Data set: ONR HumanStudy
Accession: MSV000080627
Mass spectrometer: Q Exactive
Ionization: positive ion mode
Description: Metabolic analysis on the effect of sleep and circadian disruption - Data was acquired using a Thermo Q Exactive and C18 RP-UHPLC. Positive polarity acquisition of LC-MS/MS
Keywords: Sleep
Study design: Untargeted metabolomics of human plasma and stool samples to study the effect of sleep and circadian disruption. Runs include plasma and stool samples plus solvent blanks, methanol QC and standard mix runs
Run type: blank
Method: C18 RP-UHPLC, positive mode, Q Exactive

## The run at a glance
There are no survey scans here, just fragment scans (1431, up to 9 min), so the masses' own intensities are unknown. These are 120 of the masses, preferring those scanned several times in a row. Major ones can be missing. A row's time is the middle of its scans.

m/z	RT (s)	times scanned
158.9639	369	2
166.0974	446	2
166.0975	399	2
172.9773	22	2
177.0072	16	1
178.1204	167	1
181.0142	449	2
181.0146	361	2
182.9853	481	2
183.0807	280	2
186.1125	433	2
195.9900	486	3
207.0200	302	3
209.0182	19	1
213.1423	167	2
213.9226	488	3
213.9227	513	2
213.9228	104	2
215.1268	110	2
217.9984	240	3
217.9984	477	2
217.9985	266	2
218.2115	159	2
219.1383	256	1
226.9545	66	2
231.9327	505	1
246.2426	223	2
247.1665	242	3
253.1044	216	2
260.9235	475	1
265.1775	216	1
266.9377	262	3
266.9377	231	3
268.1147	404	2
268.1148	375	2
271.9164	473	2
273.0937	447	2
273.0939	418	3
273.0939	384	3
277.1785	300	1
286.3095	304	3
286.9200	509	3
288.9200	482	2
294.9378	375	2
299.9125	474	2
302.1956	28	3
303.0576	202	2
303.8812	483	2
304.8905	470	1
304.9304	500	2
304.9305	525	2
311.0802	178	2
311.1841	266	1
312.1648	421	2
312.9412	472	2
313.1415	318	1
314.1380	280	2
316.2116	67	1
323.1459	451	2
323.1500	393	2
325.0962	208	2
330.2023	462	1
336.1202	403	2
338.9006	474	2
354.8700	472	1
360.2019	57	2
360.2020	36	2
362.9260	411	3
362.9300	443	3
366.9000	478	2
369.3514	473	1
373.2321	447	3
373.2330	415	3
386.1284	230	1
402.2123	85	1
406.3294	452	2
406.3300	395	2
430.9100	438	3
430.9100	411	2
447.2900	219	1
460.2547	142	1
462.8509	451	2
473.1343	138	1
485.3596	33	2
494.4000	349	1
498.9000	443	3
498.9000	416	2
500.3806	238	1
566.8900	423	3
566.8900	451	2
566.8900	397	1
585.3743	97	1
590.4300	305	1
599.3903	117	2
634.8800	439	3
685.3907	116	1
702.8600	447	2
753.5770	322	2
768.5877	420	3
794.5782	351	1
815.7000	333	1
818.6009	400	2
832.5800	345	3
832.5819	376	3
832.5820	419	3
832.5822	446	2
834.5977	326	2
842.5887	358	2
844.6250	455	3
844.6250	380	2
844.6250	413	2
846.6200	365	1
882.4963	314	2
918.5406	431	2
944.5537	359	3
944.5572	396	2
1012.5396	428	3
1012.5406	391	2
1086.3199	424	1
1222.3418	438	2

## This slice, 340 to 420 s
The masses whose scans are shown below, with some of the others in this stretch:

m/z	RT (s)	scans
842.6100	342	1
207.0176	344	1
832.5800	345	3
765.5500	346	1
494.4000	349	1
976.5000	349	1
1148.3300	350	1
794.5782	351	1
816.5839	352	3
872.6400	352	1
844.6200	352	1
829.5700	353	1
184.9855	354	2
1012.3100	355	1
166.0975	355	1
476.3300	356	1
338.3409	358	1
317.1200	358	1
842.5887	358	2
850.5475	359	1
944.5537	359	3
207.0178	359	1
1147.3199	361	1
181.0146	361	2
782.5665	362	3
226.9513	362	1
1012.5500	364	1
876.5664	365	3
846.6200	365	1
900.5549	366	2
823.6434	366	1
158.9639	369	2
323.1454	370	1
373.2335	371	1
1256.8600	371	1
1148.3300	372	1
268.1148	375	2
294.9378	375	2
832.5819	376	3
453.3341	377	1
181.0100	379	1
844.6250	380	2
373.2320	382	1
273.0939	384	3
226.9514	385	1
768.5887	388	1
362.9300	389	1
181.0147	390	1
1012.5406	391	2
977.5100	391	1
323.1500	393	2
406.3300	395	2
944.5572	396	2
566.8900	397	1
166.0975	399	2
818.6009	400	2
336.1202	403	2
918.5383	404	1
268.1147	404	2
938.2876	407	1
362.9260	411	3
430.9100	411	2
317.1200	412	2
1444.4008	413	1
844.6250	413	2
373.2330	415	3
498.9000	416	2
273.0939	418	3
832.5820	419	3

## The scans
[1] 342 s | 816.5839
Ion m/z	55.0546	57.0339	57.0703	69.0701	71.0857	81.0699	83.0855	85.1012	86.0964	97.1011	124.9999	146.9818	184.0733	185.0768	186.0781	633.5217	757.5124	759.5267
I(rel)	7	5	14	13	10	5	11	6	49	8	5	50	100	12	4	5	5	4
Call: Ion formula probably C48H83NO7P+. This ion alone may not settle the call.
Peak formulas, by exact mass: 55.0546 C4H7+ | 57.0339 C3H5O+ | 57.0703 C4H9+ | 69.0701 C5H9+ | 71.0857 C5H11+ | 81.0699 C6H9+ | 83.0855 C6H11+ | 85.1012 C6H13+ | 86.0964 C5H12N+ | 97.1011 C7H13+ | 124.9999 C2H6O4P+ | 184.0733 C5H15NO4P+ | 757.5124 C45H74O7P+

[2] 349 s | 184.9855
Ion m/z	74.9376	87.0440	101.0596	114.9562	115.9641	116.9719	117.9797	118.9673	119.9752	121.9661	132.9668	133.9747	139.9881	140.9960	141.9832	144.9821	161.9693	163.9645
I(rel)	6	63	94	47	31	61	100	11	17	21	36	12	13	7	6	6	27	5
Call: Reads as inorganic or metal-containing ion.

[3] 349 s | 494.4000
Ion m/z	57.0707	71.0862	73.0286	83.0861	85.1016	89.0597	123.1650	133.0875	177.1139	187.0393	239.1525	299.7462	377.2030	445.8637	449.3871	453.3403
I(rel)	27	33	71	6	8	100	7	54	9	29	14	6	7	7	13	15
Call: Formula: undetermined. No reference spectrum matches.

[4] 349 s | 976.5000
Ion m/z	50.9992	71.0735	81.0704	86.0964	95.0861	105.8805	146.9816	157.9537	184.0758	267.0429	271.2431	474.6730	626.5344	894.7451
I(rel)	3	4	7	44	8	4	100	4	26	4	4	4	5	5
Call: Formula: undetermined. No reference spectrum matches.

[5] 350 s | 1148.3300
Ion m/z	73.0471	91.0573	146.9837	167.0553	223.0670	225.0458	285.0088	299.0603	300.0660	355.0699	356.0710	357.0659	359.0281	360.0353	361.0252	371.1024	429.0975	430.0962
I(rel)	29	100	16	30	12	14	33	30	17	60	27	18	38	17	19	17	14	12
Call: Reads as siloxane background ion.

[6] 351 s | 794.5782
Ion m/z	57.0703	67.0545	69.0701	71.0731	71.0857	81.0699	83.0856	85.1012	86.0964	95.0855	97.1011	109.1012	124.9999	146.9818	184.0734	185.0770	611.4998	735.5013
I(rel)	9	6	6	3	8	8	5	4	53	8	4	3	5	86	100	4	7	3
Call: Formula: undetermined. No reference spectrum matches.

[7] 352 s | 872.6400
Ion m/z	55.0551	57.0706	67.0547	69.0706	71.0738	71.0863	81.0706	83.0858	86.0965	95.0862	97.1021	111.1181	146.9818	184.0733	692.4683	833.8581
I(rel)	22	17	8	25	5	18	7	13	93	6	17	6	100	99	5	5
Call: Formula: undetermined. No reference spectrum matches.

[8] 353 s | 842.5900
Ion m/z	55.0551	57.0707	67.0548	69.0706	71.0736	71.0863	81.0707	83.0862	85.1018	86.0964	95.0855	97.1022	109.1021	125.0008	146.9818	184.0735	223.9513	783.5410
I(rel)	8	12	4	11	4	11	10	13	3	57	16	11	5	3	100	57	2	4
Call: Ion formula probably C46H85NO10P+.
Peak formulas, by exact mass: 55.0551 C4H7+ | 57.0707 C4H9+ | 69.0706 C5H9+ | 71.0863 C5H11+ | 81.0707 C6H9+ | 83.0862 C6H11+ | 86.0964 C5H12N+ | 95.0855 C7H11+ | 97.1022 C7H13+ | 109.1021 C8H13+ | 184.0735 C5H15NO4P+

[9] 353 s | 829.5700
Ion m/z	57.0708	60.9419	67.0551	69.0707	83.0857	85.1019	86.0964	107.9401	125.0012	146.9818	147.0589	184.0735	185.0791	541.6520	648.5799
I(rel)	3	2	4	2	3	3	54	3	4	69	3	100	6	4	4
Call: Ion formula probably C44H82N2O10P+. This ion alone may not settle the call.
Peak formulas, by exact mass: 86.0964 C5H12N+ | 184.0735 C5H15NO4P+

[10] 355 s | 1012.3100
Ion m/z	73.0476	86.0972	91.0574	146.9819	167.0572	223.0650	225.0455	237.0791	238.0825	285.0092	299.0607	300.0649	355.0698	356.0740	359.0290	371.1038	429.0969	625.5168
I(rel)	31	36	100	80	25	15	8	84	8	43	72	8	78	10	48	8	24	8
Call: Reads as siloxane background ion.

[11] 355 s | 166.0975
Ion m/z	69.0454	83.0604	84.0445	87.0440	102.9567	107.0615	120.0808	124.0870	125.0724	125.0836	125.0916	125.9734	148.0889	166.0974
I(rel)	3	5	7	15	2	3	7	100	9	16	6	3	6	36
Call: C8H12N3O+; most likely C8H11N3O as [M+H]+. No structure assigned.
Peak formulas, by exact mass: 83.0604 C4H7N2+ | 84.0445 C4H6NO+ | 124.0870 C6H10N3+ | 166.0974 C8H12N3O+ precursor
Chance of each structure for C8H11N3O [M+H]+: N-(2,5-dimethylpyrimidin-4-yl)acetamide, CC(=O)Nc1nc(C)ncc1C (in silico) 9% | CC(=O)Nc1cnc(C)nc1C (in silico) 4% | CC(=O)Nc1nc(C)cnc1C (in silico) 4% | something else 83%

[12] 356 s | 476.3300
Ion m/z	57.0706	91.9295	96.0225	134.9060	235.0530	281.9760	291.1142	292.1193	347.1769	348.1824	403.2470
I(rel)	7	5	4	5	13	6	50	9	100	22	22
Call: Tentatively bis(2,4-ditert-butylphenyl) hydrogen phosphite, CC(C)(C)c1ccc(OP(O)Oc2ccc(C(C)(C)C)cc2C(C)(C)C)c(C(C)(C)C)c1 (C28H43O3P, [M+NH4]+). Likely class: Benzene and substituted derivatives.
Peak formulas, by exact mass: 57.0706 C4H9+ | 291.1142 C16H20O3P+ | 347.1769 C20H28O3P+
Chance of each structure for C28H43O3P [M+NH4]+: bis(2,4-ditert-butylphenyl) hydrogen phosphite, CC(C)(C)c1ccc(OP(O)Oc2ccc(C(C)(C)C)cc2C(C)(C)C)c(C(C)(C)C)c1 55% | something else 45%

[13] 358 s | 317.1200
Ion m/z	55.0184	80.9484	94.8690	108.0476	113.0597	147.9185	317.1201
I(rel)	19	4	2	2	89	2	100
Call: C12H22NaO8+; most likely C12H22O8 as [M+Na]+. No structure assigned. This ion alone may not settle the call.
Peak formulas, by exact mass: 55.0184 C3H3O+ | 113.0597 C6H9O2+ | 317.1201 C12H22NaO8+ precursor

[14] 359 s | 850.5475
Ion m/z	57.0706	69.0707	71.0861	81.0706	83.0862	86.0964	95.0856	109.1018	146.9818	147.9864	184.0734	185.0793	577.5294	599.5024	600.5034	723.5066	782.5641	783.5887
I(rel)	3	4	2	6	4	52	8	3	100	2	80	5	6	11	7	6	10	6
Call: Formula: undetermined. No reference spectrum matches.

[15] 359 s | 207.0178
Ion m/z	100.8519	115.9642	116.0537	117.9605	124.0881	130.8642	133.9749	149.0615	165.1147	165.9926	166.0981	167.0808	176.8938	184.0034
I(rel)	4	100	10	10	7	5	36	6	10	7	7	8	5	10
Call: Reads as inorganic or metal-containing ion. This scan alone may not settle the call.

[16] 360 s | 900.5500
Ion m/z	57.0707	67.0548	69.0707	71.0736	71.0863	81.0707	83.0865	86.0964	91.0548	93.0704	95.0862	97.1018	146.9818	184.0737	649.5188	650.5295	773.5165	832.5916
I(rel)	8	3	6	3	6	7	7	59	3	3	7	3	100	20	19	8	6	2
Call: Formula: undetermined. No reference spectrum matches.

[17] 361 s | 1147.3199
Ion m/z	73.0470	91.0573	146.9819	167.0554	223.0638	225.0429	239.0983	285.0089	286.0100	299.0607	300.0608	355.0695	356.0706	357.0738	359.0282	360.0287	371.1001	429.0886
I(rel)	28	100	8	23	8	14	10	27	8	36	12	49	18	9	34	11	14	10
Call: Reads as siloxane background ion.

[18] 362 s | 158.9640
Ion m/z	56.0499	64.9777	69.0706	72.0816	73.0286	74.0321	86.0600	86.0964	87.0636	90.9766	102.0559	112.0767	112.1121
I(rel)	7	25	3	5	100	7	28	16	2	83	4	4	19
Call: Formula: undetermined. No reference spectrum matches.

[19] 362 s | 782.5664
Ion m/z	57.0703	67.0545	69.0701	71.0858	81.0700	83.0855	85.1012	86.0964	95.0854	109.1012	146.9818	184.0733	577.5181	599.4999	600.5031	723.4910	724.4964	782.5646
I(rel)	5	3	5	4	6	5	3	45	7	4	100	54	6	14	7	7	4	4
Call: C42H82NNaO8P+; most likely C42H82NO8P as [M+Na]+. No structure assigned. Likely class: Glycerophospholipids.
Peak formulas, by exact mass: 57.0703 C4H9+ | 69.0701 C5H9+ | 71.0858 C5H11+ | 81.0700 C6H9+ | 83.0855 C6H11+ | 86.0964 C5H12N+ | 95.0854 C7H11+ | 146.9818 C2H5NaO4P+ | 723.4910 C39H73NaO8P+ | 782.5646 C42H82NNaO8P+ precursor

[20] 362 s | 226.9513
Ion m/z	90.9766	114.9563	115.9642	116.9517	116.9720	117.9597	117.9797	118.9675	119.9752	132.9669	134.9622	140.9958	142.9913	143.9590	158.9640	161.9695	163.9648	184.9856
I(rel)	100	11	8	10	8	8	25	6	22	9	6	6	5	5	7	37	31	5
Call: Reads as salt cluster ion.

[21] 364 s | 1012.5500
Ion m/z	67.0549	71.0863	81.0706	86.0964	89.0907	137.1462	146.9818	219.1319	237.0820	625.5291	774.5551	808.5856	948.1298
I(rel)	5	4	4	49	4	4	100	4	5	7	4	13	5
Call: Reads as siloxane background ion. This scan alone may not settle the call.

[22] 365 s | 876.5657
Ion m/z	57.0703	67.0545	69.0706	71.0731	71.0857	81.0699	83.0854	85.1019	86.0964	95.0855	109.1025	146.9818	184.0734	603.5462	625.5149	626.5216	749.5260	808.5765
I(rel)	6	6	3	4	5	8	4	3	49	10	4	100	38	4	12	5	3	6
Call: Formula: undetermined. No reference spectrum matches.

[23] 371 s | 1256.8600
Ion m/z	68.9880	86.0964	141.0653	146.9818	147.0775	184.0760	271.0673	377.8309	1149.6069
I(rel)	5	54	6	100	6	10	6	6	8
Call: Formula: undetermined. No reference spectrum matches.

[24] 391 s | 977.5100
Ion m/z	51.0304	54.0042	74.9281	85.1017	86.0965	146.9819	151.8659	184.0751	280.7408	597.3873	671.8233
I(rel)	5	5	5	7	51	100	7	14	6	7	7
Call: Formula: undetermined. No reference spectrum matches.

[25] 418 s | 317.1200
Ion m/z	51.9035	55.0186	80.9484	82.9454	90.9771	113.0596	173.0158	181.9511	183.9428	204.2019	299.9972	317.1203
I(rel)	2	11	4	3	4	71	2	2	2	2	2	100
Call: The ion is C12H22NaO8+. Likely class: Carboxylic acids and derivatives. This ion alone may not settle the call.
Peak formulas, by exact mass: 55.0186 C3H3O+ | 113.0596 C6H9O2+ | 317.1203 C12H22NaO8+ precursor

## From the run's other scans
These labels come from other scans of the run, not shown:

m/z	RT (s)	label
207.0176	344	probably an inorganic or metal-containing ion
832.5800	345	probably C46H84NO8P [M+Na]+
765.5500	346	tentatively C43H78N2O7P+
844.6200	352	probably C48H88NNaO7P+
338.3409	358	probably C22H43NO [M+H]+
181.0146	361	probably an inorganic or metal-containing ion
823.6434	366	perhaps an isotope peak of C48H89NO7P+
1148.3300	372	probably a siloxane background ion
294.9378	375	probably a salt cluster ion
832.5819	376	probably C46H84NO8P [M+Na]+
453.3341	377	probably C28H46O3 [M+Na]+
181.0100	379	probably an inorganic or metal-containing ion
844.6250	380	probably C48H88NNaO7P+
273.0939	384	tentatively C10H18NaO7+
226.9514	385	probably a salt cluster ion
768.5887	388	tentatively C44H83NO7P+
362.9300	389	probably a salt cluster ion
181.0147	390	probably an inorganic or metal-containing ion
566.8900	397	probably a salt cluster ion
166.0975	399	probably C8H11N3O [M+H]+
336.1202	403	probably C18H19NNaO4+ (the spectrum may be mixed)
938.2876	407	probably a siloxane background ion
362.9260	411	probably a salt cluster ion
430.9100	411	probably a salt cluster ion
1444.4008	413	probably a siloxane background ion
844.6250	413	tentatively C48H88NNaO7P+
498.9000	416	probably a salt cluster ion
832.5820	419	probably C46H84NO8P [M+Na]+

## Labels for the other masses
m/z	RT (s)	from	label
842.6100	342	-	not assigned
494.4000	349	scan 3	not assigned
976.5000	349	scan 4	not assigned
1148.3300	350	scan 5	probably a siloxane background ion
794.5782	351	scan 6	not assigned
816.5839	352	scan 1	tentatively C48H83NO7P+
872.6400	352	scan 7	not assigned
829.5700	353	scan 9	tentatively C44H82N2O10P+
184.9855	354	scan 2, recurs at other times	probably an inorganic or metal-containing ion (perhaps background, or a peak's tail)
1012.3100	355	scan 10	probably a siloxane background ion
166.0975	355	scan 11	probably C8H11N3O [M+H]+
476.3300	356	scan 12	tentatively bis(2,4-ditert-butylphenyl) hydrogen phosphite, C28H43O3P [M+NH4]+, usually a lab contaminant
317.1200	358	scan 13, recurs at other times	probably C12H22O8 [M+Na]+ (perhaps background, or a peak's tail)
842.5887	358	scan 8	tentatively C46H85NO10P+
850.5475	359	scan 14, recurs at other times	not assigned (perhaps background, or a peak's tail)
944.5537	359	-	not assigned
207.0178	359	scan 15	probably an inorganic or metal-containing ion
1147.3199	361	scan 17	probably a siloxane background ion
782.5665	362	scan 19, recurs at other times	probably C42H82NO8P [M+Na]+ (perhaps background, or a peak's tail)
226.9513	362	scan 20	probably a salt cluster ion
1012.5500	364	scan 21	probably a siloxane background ion
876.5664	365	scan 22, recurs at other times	not assigned (perhaps background, or a peak's tail)
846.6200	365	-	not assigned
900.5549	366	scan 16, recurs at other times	not assigned (perhaps background, or a peak's tail)
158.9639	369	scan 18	not assigned
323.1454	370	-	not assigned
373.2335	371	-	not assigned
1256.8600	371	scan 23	not assigned
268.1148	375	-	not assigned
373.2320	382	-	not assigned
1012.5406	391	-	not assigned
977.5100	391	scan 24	not assigned
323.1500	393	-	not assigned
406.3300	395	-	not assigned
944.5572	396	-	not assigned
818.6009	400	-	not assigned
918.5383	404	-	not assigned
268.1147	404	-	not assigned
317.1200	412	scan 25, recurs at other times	probably C12H22NaO8+ (perhaps background, or a peak's tail)
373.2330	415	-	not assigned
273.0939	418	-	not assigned